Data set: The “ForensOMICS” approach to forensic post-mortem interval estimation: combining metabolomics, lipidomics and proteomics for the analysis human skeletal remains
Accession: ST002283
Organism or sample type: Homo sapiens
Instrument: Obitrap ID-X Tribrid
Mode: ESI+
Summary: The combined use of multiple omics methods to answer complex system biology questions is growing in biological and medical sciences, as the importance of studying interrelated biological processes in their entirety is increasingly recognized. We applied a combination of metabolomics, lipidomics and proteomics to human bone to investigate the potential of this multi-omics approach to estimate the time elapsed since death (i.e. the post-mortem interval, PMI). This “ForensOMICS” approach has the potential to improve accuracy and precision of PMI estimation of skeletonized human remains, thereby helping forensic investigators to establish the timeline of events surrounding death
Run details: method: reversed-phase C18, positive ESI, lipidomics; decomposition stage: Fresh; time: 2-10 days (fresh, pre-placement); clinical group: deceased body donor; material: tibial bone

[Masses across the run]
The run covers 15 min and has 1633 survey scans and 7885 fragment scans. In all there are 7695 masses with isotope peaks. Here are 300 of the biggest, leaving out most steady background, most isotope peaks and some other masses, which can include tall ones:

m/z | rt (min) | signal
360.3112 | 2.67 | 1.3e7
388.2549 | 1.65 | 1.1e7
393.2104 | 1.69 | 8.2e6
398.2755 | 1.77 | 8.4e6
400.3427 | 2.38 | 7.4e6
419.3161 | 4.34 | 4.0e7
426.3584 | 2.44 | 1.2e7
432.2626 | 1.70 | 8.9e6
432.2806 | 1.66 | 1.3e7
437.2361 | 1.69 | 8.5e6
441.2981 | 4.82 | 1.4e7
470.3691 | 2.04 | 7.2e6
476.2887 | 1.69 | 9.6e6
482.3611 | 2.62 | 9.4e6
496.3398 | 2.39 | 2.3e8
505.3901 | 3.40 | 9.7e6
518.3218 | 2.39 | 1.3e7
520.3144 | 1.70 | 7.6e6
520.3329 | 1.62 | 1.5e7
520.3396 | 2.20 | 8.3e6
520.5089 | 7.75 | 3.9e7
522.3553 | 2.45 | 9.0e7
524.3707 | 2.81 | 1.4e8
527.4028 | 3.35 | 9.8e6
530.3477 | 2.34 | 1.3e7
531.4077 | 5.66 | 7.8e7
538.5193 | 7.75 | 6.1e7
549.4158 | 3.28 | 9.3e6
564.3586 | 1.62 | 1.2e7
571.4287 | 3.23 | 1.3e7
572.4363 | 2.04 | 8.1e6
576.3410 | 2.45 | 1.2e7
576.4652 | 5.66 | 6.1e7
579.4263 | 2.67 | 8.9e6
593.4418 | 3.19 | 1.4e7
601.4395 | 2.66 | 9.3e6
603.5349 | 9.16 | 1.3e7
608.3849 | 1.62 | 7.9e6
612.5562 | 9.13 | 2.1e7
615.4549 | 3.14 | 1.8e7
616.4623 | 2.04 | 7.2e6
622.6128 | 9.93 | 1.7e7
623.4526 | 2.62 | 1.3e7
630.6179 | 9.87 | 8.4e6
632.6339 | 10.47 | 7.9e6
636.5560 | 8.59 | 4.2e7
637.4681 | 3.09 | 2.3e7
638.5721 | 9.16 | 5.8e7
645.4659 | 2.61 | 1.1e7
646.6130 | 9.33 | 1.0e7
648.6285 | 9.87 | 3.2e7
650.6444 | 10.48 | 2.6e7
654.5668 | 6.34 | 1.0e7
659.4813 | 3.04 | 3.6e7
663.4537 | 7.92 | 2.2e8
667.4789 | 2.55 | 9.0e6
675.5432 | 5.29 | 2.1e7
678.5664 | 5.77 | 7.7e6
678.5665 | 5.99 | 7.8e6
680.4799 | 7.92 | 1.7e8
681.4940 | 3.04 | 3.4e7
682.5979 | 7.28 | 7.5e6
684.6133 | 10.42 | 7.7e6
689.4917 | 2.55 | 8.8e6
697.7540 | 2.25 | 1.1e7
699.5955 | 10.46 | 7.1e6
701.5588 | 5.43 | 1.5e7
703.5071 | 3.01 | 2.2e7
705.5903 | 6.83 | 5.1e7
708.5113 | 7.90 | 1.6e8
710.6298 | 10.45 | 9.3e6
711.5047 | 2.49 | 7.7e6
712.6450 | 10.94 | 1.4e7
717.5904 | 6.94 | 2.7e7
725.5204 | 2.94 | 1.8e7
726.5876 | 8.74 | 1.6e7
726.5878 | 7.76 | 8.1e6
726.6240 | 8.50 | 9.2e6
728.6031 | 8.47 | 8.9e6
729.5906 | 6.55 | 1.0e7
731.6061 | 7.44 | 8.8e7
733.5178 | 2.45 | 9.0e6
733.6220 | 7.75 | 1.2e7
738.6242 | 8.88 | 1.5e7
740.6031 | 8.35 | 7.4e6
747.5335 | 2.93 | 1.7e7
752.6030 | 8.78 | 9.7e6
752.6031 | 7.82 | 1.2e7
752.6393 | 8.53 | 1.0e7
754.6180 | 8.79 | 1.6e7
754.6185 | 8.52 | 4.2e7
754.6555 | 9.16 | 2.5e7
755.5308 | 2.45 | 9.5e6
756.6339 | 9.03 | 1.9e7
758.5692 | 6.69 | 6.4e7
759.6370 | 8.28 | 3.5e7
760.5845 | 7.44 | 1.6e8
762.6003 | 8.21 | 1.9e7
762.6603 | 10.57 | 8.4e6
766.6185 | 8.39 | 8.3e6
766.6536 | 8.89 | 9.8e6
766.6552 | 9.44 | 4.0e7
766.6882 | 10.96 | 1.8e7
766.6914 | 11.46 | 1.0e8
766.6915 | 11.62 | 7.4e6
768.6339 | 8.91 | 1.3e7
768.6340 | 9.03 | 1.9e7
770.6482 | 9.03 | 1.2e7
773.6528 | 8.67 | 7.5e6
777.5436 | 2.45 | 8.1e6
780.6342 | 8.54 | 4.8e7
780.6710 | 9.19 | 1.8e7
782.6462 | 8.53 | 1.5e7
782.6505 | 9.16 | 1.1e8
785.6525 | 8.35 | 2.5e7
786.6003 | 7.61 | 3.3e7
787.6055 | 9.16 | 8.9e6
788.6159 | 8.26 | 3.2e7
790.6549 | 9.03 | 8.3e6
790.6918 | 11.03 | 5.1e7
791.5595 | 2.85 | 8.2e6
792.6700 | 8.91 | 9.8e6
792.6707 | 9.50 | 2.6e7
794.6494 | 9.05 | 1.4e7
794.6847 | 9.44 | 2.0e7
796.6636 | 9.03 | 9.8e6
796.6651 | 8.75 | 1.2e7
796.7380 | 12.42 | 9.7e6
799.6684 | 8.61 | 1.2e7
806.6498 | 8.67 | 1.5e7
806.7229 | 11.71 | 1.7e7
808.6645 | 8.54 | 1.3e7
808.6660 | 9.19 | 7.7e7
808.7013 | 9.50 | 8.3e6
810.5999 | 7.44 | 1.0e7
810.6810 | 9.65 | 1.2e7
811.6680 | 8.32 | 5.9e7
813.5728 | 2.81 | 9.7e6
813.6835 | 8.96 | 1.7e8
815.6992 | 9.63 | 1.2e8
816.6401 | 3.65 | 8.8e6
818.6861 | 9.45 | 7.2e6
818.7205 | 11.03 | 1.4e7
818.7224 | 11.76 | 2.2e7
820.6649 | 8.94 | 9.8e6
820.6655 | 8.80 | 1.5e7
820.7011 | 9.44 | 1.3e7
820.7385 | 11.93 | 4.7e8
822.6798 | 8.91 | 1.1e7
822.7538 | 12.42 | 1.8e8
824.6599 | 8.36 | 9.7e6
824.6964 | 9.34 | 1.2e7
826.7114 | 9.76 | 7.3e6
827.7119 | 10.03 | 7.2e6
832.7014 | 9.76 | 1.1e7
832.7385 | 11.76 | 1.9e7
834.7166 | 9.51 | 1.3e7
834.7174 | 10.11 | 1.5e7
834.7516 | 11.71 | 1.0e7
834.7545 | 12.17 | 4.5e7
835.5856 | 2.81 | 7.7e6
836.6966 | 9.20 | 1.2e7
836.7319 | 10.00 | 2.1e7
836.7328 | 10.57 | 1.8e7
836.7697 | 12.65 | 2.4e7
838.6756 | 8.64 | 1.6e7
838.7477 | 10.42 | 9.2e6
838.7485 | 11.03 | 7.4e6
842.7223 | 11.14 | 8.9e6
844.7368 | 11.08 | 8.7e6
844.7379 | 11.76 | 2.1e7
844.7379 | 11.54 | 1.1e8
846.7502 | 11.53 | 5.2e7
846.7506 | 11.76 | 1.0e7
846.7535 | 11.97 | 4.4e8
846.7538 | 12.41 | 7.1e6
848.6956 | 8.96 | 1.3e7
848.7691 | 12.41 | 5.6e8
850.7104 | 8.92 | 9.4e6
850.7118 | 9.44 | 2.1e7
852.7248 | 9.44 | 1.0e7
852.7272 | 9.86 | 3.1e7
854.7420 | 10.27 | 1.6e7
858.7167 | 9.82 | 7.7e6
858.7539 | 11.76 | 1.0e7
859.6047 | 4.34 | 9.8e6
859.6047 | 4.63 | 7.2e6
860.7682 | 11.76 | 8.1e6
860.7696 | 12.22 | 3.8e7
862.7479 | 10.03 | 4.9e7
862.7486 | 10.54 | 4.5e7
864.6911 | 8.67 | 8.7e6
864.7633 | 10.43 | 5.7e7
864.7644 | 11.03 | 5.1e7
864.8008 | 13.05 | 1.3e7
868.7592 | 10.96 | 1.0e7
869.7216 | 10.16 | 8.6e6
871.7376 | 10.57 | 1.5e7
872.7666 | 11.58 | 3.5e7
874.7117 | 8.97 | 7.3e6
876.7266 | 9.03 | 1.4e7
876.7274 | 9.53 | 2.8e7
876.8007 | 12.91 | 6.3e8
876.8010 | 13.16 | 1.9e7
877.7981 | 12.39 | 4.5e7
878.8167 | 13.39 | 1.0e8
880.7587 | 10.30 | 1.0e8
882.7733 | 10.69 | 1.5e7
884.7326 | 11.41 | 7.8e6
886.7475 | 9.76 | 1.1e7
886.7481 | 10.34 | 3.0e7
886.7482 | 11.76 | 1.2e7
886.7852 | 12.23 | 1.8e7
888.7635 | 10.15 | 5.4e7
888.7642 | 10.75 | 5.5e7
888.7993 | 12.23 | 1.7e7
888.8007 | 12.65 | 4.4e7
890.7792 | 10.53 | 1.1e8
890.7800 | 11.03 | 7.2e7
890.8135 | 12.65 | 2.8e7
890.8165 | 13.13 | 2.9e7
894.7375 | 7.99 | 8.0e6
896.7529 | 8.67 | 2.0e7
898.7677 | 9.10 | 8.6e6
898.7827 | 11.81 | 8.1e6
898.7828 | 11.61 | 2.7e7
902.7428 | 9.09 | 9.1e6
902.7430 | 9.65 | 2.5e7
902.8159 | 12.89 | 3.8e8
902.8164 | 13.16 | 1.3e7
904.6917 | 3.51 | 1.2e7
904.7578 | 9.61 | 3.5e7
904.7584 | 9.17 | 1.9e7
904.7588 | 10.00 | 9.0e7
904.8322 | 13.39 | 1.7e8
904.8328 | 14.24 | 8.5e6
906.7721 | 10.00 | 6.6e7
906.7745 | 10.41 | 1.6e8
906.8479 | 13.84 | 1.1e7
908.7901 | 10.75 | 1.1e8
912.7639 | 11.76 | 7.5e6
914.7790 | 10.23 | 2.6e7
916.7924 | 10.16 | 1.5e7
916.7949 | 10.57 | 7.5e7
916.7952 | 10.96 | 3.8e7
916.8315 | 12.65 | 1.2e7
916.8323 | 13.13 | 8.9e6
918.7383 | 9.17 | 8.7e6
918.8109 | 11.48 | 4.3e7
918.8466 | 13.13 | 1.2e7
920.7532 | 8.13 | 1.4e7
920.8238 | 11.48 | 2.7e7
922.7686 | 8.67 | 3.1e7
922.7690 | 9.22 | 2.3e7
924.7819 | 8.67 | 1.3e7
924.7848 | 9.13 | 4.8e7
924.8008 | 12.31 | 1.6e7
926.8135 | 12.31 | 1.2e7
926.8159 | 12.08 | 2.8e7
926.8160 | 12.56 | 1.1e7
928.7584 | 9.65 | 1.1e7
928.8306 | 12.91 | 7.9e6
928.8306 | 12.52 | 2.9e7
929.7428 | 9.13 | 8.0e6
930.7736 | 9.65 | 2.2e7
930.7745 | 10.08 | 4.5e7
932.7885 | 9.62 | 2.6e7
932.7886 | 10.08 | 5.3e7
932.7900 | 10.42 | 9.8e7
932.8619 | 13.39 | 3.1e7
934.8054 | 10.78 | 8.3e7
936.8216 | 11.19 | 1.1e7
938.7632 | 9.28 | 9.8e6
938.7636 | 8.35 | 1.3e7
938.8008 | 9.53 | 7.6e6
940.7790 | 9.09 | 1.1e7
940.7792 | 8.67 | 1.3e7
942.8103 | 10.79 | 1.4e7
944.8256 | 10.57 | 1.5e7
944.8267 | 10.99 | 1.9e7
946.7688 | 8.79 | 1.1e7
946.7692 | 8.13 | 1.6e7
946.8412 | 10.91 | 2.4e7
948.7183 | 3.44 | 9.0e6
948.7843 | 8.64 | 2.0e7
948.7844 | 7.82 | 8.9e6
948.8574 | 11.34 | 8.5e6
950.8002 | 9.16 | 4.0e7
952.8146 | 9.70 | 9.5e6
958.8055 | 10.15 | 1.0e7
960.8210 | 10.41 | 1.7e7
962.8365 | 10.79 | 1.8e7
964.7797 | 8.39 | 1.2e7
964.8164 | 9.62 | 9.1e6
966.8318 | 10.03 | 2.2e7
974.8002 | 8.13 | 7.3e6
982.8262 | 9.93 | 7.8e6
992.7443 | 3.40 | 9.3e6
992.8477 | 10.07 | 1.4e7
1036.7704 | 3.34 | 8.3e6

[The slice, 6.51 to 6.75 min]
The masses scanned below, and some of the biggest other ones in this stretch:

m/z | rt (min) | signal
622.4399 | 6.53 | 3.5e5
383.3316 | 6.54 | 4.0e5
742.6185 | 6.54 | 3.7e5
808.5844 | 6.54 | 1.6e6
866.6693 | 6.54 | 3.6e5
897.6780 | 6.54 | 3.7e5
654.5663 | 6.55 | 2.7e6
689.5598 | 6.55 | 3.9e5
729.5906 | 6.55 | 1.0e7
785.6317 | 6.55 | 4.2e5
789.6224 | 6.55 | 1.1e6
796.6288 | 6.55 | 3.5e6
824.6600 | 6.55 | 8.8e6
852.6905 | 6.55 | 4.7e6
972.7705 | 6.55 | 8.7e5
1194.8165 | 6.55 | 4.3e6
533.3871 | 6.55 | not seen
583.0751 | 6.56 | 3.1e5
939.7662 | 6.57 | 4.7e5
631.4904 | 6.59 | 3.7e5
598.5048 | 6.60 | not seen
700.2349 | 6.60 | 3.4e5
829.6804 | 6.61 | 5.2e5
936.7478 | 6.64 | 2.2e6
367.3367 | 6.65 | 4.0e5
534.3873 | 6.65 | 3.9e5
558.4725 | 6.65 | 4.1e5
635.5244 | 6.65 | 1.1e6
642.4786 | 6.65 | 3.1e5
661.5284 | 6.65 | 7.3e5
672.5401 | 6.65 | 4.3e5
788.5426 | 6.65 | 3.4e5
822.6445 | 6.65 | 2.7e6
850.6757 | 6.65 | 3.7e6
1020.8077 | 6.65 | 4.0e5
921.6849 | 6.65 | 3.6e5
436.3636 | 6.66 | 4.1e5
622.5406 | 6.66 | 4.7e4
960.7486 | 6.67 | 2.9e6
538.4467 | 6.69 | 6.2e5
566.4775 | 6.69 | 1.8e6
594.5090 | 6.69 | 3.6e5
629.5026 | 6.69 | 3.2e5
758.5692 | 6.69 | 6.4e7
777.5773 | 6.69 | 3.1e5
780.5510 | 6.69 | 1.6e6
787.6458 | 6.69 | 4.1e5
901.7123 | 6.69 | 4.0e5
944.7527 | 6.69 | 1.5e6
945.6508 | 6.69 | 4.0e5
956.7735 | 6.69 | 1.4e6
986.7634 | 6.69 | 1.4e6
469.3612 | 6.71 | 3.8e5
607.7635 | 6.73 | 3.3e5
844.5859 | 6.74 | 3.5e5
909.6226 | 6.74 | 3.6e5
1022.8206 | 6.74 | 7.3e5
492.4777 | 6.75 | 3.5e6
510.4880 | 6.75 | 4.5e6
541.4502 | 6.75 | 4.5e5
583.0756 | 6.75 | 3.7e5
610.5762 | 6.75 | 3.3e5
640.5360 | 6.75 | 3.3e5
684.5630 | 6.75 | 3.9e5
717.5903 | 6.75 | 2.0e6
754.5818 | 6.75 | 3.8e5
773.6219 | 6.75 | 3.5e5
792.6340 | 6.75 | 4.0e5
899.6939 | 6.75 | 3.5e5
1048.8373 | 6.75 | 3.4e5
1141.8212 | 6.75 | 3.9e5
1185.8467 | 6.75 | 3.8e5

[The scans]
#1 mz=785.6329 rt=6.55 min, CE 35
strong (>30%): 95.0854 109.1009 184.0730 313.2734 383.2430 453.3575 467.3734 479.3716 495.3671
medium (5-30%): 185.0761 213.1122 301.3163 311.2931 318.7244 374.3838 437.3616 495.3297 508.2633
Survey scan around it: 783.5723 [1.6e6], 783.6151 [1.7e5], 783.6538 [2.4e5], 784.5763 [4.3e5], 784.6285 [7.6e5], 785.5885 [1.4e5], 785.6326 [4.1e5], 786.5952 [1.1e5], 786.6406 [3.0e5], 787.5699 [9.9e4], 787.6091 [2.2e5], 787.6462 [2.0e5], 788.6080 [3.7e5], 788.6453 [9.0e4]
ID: Low-mass fragments fit 109.1009 C8H13+, 95.0854 C7H11+. No confident formula. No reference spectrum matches.

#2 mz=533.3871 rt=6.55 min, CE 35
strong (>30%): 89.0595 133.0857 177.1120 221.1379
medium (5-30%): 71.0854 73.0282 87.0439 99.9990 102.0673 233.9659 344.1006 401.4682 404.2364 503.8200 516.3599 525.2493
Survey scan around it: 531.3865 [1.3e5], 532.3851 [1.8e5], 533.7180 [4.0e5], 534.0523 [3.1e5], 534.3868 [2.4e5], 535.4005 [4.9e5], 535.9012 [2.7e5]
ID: Precursor loses NH3 to 516.3599. Low-mass fragments fit 133.0857 C6H13O3+, 89.0595 C4H9O2+, 87.0439 C4H7O2+, 73.0282 C3H5O2+, 71.0854 C5H11+. No confident formula. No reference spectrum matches.

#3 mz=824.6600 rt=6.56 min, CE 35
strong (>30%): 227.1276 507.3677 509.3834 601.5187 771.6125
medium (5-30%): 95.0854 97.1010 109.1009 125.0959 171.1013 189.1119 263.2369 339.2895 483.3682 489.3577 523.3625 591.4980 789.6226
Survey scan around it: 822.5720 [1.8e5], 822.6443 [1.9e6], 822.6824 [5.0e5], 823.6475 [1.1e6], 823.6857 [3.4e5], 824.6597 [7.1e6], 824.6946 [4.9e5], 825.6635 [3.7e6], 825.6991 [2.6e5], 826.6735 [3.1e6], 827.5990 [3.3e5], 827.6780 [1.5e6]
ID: Tentative composition C48H90NO9+.
Annotated peaks: 95.0854 = C7H11+; 97.1010 = C7H13+; 109.1009 = C8H13+; 125.0959 = C8H13O+; 171.1013 = C9H15O3+; 189.1119 = C9H17O4+; 227.1276 = C12H19O4+; 263.2369 = C18H31O+; 339.2895 = C21H39O3+; 483.3682 = C28H51O6+; 507.3677 = C30H51O6+; 509.3834 = C30H53O6+; 523.3625 = C30H51O7+; 591.4980 = C37H67O5+; 601.5187 = C39H69O4+; 771.6125 = C48H83O7+; 789.6226 = C48H85O8+

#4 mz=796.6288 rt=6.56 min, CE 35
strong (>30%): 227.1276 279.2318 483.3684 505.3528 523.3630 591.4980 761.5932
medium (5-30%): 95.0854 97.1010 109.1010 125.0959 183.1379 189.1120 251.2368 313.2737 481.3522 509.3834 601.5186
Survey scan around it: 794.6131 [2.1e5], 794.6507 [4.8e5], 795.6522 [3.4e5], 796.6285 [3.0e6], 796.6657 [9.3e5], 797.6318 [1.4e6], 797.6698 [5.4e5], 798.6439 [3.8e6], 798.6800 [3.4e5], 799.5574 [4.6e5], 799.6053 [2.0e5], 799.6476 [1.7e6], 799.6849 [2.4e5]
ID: Tentative composition C46H86NO9+.
Annotated peaks: 95.0854 = C7H11+; 97.1010 = C7H13+; 109.1010 = C8H13+; 125.0959 = C8H13O+; 183.1379 = C11H19O2+; 189.1120 = C9H17O4+; 227.1276 = C12H19O4+; 251.2368 = C17H31O+; 279.2318 = C18H31O2+; 313.2737 = C19H37O3+; 481.3522 = C28H49O6+; 483.3684 = C28H51O6+; 509.3834 = C30H53O6+; 523.3630 = C30H51O7+; 591.4980 = C37H67O5+; 601.5186 = C39H69O4+; 761.5932 = C46H81O8+

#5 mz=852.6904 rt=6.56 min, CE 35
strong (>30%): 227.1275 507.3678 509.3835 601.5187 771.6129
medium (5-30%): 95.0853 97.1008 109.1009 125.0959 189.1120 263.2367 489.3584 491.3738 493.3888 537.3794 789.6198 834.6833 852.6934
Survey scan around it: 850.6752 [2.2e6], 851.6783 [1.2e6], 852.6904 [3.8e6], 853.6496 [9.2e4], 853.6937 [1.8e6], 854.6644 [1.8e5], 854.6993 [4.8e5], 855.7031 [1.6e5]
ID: Tentative composition C50H94NO9+.
Annotated peaks: 95.0853 = C7H11+; 97.1008 = C7H13+; 109.1009 = C8H13+; 125.0959 = C8H13O+; 189.1120 = C9H17O4+; 227.1275 = C12H19O4+; 263.2367 = C18H31O+; 491.3738 = C30H51O5+; 493.3888 = C30H53O5+; 507.3678 = C30H51O6+; 509.3835 = C30H53O6+; 537.3794 = C31H53O7+; 601.5187 = C39H69O4+; 771.6129 = C48H83O7+; 789.6198 = C48H85O8+; 834.6833 = C50H92NO8+; 852.6934 = C50H94NO9+ (precursor)

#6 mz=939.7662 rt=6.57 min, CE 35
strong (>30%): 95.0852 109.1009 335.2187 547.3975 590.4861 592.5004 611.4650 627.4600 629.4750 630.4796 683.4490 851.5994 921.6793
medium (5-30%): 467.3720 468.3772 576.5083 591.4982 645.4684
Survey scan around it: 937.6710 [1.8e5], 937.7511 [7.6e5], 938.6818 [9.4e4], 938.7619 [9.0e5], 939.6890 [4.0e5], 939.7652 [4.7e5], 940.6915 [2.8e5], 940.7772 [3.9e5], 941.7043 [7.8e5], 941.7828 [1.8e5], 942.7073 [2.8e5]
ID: Tentative composition C57H104NaO8+. The call may need more than this one scan.
Annotated peaks: 95.0852 = C7H11+; 109.1009 = C8H13+; 335.2187 = C18H32NaO4+; 467.3720 = C28H51O5+; 591.4982 = C37H67O5+; 611.4650 = C37H64NaO5+; 627.4600 = C37H64NaO6+; 630.4796 = C37H67NaO6+•; 645.4684 = C37H66NaO7+

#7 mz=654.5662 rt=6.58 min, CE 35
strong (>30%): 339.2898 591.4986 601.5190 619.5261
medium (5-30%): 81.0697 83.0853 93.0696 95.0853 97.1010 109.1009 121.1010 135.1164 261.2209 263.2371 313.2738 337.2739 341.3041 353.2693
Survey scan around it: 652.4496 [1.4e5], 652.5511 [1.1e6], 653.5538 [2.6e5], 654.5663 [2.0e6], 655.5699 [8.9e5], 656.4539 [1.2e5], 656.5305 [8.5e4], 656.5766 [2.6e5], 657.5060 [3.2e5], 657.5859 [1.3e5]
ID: Ion C39H76NO6+, likely [M+NH4]+ of C39H72O6; structure open.
Annotated peaks: 81.0697 = C6H9+; 83.0853 = C6H11+; 93.0696 = C7H9+; 95.0853 = C7H11+; 97.1010 = C7H13+; 109.1009 = C8H13+; 121.1010 = C9H13+; 135.1164 = C10H15+; 261.2209 = C18H29O+; 263.2371 = C18H31O+; 313.2738 = C19H37O3+; 337.2739 = C21H37O3+; 339.2898 = C21H39O3+; 341.3041 = C21H41O3+; 353.2693 = C21H37O4+; 591.4986 = C37H67O5+; 601.5190 = C39H69O4+; 619.5261 = C39H71O5+

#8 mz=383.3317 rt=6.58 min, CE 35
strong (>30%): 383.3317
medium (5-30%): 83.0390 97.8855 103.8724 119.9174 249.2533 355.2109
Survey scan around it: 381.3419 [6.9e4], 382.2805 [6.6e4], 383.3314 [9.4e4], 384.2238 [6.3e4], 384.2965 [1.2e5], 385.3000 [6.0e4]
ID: Tentative composition C27H43O+. This scan alone may not settle the call. Some main peaks are unassigned, so the spectrum may be mixed.

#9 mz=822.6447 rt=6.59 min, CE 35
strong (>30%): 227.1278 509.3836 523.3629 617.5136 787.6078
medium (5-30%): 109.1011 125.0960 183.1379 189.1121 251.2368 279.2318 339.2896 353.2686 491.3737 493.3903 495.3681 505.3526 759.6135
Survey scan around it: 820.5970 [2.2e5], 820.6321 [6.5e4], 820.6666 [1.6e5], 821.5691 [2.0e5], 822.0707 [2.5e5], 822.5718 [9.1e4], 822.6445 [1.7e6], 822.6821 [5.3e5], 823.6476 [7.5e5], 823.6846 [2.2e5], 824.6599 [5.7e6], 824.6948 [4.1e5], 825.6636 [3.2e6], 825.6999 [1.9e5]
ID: Tentative composition C48H88NO9+.
Annotated peaks: 109.1011 = C8H13+; 125.0960 = C8H13O+; 183.1379 = C11H19O2+; 189.1121 = C9H17O4+; 227.1278 = C12H19O4+; 251.2368 = C17H31O+; 279.2318 = C18H31O2+; 339.2896 = C21H39O3+; 353.2686 = C21H37O4+; 491.3737 = C30H51O5+; 495.3681 = C29H51O6+; 505.3526 = C30H49O6+; 509.3836 = C30H53O6+; 523.3629 = C30H51O7+; 617.5136 = C39H69O5+; 759.6135 = C47H83O7+; 787.6078 = C48H83O8+

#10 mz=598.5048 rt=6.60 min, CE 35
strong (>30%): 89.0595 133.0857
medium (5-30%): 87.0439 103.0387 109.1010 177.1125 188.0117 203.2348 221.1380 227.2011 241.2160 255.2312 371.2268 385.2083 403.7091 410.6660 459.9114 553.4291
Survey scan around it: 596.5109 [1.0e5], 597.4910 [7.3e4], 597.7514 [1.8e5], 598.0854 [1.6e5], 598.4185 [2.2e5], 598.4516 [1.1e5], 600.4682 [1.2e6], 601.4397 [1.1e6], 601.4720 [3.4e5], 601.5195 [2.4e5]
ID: Low-mass fragments fit 133.0857 C6H13O3+, 109.1010 C8H13+, 103.0387 C4H7O3+, 89.0595 C4H9O2+, 87.0439 C4H7O2+. No confident formula. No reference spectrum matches.

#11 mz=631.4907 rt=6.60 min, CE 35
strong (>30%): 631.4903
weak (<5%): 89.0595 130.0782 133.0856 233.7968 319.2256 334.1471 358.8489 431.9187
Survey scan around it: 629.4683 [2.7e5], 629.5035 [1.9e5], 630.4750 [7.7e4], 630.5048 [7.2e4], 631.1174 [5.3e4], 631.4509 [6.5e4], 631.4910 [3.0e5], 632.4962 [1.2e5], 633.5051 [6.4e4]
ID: Tentative composition C37H68NaO6+.
Annotated peaks: 130.0782 = C10H10+•; 319.2256 = C20H31O3+; 631.4903 = C37H68NaO6+ (precursor)

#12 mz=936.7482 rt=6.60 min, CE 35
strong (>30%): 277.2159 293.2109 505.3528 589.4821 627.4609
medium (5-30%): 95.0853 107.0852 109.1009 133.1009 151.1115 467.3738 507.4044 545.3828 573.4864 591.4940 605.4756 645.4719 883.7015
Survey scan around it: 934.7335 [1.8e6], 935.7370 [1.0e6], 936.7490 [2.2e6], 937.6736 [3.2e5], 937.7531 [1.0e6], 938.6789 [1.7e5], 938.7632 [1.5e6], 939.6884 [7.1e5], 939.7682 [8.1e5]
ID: Low-mass fragments fit 151.1115 C10H15O+, 133.1009 C10H13+, 109.1009 C8H13+, 107.0852 C8H11+, 95.0853 C7H11+. No confident formula. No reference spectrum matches.

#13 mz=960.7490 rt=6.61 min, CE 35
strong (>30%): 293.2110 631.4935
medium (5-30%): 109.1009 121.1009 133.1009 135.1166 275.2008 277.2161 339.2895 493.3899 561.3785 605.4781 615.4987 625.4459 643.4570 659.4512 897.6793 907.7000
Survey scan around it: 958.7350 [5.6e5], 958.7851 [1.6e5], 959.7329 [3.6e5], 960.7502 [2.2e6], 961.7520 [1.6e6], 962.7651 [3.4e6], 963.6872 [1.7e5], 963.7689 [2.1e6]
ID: Low-mass fragments fit 135.1166 C10H15+, 133.1009 C10H13+, 121.1009 C9H13+, 109.1009 C8H13+. No confident formula. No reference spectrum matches.

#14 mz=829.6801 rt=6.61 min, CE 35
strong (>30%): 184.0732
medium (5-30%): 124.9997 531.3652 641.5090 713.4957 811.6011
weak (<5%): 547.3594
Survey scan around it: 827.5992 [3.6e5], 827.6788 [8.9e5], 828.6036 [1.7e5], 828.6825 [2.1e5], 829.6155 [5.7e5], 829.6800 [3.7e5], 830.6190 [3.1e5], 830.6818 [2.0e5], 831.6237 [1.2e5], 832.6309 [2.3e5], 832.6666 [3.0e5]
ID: Tentative composition C47H94N2O7P+. This scan alone may not settle the call. The spectrum may be mixed.
Annotated peaks: 124.9997 = C2H6O4P+; 184.0732 = C5H15NO4P+

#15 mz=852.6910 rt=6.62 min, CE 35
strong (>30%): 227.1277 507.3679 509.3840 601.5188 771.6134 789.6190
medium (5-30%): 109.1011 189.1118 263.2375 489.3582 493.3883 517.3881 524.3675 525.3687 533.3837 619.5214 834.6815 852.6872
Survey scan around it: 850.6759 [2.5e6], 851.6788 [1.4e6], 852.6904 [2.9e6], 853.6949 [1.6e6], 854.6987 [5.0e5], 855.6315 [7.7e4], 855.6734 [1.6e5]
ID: Tentative composition C50H94NO9+.
Annotated peaks: 109.1011 = C8H13+; 189.1118 = C9H17O4+; 227.1277 = C12H19O4+; 493.3883 = C30H53O5+; 507.3679 = C30H51O6+; 509.3840 = C30H53O6+; 601.5188 = C39H69O4+; 771.6134 = C48H83O7+; 834.6815 = C50H92NO8+; 852.6872 = C50H94NO9+ (precursor)

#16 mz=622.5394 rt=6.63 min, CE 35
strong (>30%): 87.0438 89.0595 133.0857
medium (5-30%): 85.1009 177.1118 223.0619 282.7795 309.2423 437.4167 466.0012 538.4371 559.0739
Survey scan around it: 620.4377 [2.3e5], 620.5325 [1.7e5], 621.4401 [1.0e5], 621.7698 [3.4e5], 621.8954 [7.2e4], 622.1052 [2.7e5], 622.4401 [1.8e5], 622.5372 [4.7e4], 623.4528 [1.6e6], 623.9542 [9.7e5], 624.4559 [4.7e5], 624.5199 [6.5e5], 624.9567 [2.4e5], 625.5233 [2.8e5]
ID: Low-mass fragments fit 133.0857 C6H13O3+, 89.0595 C4H9O2+, 87.0438 C4H7O2+, 85.1009 C6H13+. No confident formula. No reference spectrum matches. The spectrum may be mixed.

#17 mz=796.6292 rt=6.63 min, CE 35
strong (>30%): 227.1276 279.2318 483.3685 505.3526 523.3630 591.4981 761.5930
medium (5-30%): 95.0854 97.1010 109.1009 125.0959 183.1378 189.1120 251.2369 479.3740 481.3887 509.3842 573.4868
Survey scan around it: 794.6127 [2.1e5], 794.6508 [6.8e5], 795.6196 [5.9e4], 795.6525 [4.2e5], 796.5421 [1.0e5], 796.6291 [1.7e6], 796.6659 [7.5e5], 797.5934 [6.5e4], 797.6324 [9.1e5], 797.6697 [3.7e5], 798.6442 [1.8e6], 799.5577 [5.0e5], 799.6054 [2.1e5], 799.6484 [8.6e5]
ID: Tentative composition C46H86NO9+.
Annotated peaks: 95.0854 = C7H11+; 97.1010 = C7H13+; 109.1009 = C8H13+; 125.0959 = C8H13O+; 183.1378 = C11H19O2+; 189.1120 = C9H17O4+; 227.1276 = C12H19O4+; 251.2369 = C17H31O+; 279.2318 = C18H31O2+; 479.3740 = C29H51O5+; 481.3887 = C29H53O5+; 483.3685 = C28H51O6+; 509.3842 = C30H53O6+; 523.3630 = C30H51O7+; 573.4868 = C37H65O4+; 591.4981 = C37H67O5+; 761.5930 = C46H81O8+

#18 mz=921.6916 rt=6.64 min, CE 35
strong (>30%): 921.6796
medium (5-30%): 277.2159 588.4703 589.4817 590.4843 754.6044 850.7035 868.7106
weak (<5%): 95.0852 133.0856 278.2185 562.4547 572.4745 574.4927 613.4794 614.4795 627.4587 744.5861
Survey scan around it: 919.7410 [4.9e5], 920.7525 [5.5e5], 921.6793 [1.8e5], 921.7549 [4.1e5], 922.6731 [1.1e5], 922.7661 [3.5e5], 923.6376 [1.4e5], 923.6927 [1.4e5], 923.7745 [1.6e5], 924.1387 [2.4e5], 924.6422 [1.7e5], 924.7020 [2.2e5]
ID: Low-mass fragments fit 133.0856 C6H13O3+, 95.0852 C7H11+. No confident formula. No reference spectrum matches.

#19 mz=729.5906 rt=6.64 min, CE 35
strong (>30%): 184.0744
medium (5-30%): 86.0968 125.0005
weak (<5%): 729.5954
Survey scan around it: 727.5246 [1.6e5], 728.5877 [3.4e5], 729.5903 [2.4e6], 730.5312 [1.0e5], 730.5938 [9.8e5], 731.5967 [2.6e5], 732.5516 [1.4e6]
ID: Ion C41H82N2O6P+, likely [M+H]+ of C41H81N2O6P; structure open.
Annotated peaks: 86.0968 = C5H12N+; 125.0005 = C2H6O4P+; 729.5954 = C41H82N2O6P+ (precursor)

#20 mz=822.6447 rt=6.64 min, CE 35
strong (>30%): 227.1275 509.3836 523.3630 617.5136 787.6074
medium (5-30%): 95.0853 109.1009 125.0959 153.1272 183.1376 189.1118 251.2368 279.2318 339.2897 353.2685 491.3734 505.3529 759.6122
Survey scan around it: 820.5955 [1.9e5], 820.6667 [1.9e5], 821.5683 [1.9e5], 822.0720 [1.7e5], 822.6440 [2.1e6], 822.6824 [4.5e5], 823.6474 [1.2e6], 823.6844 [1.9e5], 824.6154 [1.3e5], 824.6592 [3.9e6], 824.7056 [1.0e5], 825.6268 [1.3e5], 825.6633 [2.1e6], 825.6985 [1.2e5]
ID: Tentative composition C48H88NO9+.
Annotated peaks: 95.0853 = C7H11+; 109.1009 = C8H13+; 125.0959 = C8H13O+; 153.1272 = C10H17O+; 183.1376 = C11H19O2+; 189.1118 = C9H17O4+; 227.1275 = C12H19O4+; 251.2368 = C17H31O+; 279.2318 = C18H31O2+; 339.2897 = C21H39O3+; 353.2685 = C21H37O4+; 491.3734 = C30H51O5+; 505.3529 = C30H49O6+; 509.3836 = C30H53O6+; 523.3630 = C30H51O7+; 617.5136 = C39H69O5+; 759.6122 = C47H83O7+; 787.6074 = C48H83O8+

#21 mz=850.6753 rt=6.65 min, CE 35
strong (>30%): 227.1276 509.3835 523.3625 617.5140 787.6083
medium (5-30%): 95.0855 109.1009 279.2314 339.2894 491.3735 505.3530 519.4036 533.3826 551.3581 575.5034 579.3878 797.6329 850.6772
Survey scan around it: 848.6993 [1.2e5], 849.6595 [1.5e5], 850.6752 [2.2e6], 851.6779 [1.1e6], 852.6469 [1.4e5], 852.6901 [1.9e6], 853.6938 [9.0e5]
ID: Tentative composition C50H92NO9+.
Annotated peaks: 95.0855 = C7H11+; 109.1009 = C8H13+; 227.1276 = C12H19O4+; 279.2314 = C18H31O2+; 339.2894 = C21H39O3+; 491.3735 = C30H51O5+; 505.3530 = C30H49O6+; 509.3835 = C30H53O6+; 519.4036 = C32H55O5+; 523.3625 = C30H51O7+; 533.3826 = C32H53O6+; 551.3581 = C31H51O8+; 575.5034 = C37H67O4+; 579.3878 = C33H55O8+; 617.5140 = C39H69O5+; 787.6083 = C48H83O8+; 797.6329 = C46H87NO9+•; 850.6772 = C50H92NO9+ (precursor)

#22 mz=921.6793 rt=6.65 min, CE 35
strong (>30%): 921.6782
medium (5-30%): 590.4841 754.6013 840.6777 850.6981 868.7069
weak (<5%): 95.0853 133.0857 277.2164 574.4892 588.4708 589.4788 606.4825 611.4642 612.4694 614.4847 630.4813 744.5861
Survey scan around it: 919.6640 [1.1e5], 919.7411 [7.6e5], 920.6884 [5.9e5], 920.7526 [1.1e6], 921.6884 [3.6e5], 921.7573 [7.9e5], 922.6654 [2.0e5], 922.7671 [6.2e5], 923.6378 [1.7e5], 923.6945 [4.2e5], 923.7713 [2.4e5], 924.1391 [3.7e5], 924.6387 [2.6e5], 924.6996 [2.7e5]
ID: Tentative composition C55H94NaO9+. This ion alone may not settle the call. The spectrum may be mixed.
Annotated peaks: 95.0853 = C7H11+; 277.2164 = C18H29O2+; 589.4788 = C35H66NaO5+; 612.4694 = C37H65NaO5+•; 614.4847 = C37H67NaO5+•; 630.4813 = C37H67NaO6+•; 921.6782 = C55H94NaO9+ (precursor)

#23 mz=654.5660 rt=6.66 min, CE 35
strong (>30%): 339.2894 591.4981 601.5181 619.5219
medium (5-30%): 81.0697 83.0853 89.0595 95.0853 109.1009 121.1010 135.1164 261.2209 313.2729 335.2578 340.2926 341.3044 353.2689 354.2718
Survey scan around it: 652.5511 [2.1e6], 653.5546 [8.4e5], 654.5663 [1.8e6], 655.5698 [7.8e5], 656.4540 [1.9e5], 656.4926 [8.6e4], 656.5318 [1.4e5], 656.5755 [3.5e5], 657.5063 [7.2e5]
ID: Ion C39H76NO6+, likely [M+NH4]+ of C39H72O6; structure open.
Annotated peaks: 81.0697 = C6H9+; 83.0853 = C6H11+; 95.0853 = C7H11+; 109.1009 = C8H13+; 121.1010 = C9H13+; 135.1164 = C10H15+; 261.2209 = C18H29O+; 313.2729 = C19H37O3+; 335.2578 = C21H35O3+; 339.2894 = C21H39O3+; 341.3044 = C21H41O3+; 353.2689 = C21H37O4+; 591.4981 = C37H67O5+; 601.5181 = C39H69O4+

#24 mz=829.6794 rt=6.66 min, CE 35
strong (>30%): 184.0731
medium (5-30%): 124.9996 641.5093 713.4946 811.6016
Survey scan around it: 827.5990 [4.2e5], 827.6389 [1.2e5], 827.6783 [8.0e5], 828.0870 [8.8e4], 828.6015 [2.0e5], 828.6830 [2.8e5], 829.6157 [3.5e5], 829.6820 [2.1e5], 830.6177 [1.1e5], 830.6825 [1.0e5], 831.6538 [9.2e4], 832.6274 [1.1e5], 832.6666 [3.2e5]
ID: Tentative composition C47H94N2O7P+. This scan alone may not settle the call. The spectrum may be mixed.
Annotated peaks: 124.9996 = C2H6O4P+; 184.0731 = C5H15NO4P+

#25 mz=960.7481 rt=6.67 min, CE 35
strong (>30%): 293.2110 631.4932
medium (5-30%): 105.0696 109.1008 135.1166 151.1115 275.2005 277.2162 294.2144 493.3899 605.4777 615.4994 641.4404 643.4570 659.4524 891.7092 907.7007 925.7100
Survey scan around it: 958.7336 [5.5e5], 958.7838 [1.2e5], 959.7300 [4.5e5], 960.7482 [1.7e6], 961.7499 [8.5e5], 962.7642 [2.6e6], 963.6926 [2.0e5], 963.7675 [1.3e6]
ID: Precursor loses H2O + NH3 to 925.7100. Low-mass fragments fit 151.1115 C10H15O+, 135.1166 C10H15+, 109.1008 C8H13+, 105.0696 C8H9+. No confident formula. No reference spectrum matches.

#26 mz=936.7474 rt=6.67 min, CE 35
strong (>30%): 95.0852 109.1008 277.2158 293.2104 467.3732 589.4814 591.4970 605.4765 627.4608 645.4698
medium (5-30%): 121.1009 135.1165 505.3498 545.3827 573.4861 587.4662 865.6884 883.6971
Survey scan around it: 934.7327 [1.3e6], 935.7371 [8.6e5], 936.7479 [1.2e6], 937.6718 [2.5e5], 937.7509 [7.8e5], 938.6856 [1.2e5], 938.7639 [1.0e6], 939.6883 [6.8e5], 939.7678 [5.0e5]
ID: Low-mass fragments fit 135.1165 C10H15+, 121.1009 C9H13+, 109.1008 C8H13+, 95.0852 C7H11+. No confident formula. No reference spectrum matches.

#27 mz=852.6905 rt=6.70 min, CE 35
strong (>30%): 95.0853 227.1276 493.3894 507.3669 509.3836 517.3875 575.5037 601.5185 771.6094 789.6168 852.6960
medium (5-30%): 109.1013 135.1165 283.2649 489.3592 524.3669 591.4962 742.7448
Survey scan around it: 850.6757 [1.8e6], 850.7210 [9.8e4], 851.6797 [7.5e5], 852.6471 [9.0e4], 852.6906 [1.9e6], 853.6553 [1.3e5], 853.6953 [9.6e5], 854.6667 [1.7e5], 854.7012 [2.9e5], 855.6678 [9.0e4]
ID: Low-mass fragments fit 135.1165 C10H15+, 109.1013 C8H13+, 95.0853 C7H11+. No confident formula. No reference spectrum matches.

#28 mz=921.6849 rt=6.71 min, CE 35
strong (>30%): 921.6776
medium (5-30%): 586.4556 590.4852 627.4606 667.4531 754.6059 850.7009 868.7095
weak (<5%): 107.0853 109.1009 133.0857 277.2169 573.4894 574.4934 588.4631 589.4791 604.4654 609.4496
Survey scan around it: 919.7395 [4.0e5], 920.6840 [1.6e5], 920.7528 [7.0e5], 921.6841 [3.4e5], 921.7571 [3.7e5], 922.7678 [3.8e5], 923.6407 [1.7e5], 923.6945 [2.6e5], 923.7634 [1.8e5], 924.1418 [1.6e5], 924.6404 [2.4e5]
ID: Low-mass fragments fit 133.0857 C6H13O3+, 109.1009 C8H13+, 107.0853 C8H11+. No confident formula. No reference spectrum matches. The spectrum may be mixed.

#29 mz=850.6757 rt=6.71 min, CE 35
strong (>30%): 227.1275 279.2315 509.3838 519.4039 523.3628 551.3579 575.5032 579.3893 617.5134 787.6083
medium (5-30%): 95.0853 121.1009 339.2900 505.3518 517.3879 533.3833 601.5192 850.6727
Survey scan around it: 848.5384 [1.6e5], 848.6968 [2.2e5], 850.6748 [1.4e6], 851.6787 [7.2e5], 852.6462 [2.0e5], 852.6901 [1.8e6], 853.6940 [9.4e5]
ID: Tentative composition C50H92NO9+.
Annotated peaks: 95.0853 = C7H11+; 121.1009 = C9H13+; 227.1275 = C12H19O4+; 279.2315 = C18H31O2+; 339.2900 = C24H37N+•; 505.3518 = C30H49O6+; 509.3838 = C30H53O6+; 517.3879 = C32H53O5+; 519.4039 = C32H55O5+; 523.3628 = C30H51O7+; 533.3833 = C32H53O6+; 551.3579 = C31H51O8+; 575.5032 = C37H67O4+; 579.3893 = C33H55O8+; 601.5192 = C39H69O4+; 617.5134 = C39H69O5+; 787.6083 = C48H83O8+; 850.6727 = C50H92NO9+ (precursor)

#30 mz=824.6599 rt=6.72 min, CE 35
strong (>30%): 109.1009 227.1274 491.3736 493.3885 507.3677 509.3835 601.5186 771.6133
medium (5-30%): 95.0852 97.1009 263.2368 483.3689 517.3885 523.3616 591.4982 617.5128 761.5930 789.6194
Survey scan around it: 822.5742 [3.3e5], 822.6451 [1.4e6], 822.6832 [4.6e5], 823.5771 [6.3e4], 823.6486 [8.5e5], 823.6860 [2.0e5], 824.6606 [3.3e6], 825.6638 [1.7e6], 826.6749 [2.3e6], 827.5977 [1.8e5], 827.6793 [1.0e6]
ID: Tentative composition C48H90NO9+.
Annotated peaks: 95.0852 = C7H11+; 97.1009 = C7H13+; 109.1009 = C8H13+; 227.1274 = C12H19O4+; 263.2368 = C18H31O+; 483.3689 = C28H51O6+; 491.3736 = C30H51O5+; 493.3885 = C30H53O5+; 507.3677 = C30H51O6+; 509.3835 = C30H53O6+; 523.3616 = C30H51O7+; 591.4982 = C37H67O5+; 601.5186 = C39H69O4+; 617.5128 = C39H69O5+; 761.5930 = C46H81O8+; 771.6133 = C48H83O7+; 789.6194 = C48H85O8+

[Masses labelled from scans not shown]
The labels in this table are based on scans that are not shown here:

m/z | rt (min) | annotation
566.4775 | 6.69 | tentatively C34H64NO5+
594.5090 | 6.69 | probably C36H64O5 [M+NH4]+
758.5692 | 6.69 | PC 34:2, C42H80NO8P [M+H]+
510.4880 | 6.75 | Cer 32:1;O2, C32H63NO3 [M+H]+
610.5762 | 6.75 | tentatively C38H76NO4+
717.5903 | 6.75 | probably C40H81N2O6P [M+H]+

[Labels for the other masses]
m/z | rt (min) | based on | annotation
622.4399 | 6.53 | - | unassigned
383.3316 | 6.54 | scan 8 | tentatively C27H43O+ (the spectrum may be mixed)
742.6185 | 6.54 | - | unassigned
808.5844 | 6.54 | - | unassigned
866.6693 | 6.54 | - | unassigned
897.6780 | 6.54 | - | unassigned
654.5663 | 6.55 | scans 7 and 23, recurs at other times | probably C39H72O6 [M+NH4]+ (perhaps background, or a peak's tail)
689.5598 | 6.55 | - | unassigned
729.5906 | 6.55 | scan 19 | probably C41H81N2O6P [M+H]+
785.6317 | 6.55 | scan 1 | unassigned
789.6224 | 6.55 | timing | probably an in-source fragment of the molecule that gives 852.6905 (tentatively C50H94NO9+)
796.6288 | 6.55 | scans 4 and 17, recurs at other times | tentatively C46H86NO9+ (perhaps background, or a peak's tail)
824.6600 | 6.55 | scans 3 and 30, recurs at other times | tentatively C48H90NO9+ (perhaps background, or a peak's tail)
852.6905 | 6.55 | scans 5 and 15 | tentatively C50H94NO9+
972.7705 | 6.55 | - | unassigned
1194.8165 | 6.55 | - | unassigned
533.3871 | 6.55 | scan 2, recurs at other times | unassigned (perhaps background, or a peak's tail)
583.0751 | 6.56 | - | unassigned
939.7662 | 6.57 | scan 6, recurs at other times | tentatively C57H104NaO8+ (perhaps background, or a peak's tail)
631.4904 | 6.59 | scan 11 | tentatively C37H68NaO6+
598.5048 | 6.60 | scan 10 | unassigned
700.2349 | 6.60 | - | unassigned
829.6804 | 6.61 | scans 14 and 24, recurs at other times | tentatively C47H94N2O7P+ (the spectrum may be mixed) (perhaps background, or a peak's tail)
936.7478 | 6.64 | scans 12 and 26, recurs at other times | unassigned (perhaps background, or a peak's tail)
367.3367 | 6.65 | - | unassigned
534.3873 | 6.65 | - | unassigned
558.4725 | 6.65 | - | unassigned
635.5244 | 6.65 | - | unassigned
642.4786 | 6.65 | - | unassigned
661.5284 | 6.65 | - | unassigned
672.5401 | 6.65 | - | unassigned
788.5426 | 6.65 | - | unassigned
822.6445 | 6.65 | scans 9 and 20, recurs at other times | tentatively C48H88NO9+ (perhaps background, or a peak's tail)
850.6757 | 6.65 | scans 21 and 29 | tentatively C50H92NO9+
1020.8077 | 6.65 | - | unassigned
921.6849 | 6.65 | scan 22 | tentatively C55H94NaO9+ (the spectrum may be mixed)
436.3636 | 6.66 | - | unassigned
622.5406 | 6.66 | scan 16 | unassigned
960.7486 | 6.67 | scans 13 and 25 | unassigned
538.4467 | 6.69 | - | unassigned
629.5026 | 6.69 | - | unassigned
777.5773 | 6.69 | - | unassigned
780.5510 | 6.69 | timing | probably [M+Na]+ of the molecule that gives 758.5692 (PC 34:2)
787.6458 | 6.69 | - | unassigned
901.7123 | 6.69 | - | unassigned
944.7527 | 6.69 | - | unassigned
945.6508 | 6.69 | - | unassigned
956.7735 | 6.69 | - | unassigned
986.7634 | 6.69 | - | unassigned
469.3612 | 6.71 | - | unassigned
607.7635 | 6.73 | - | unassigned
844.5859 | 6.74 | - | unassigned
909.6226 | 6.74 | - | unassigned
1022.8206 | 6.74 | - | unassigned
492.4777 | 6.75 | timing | probably [M+H-H2O]+ of the molecule that gives 510.4880 (Cer 32:1;O2)
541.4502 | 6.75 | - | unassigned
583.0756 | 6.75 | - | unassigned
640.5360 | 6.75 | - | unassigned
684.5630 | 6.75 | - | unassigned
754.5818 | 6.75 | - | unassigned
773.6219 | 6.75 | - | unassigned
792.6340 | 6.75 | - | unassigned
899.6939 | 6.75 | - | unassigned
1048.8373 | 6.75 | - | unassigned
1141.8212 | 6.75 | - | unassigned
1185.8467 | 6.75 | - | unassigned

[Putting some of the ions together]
- At 6.69 min, 2 masses probably come from one molecule, PC 34:2 (C42H80NO8P): 758.5692 [M+H]+ and 780.5510 [M+Na]+.
- At 6.75 min, 2 masses probably come from one molecule, Cer 32:1;O2 (C32H63NO3): 510.4880 [M+H]+ and 492.4777 [M+H-H2O]+.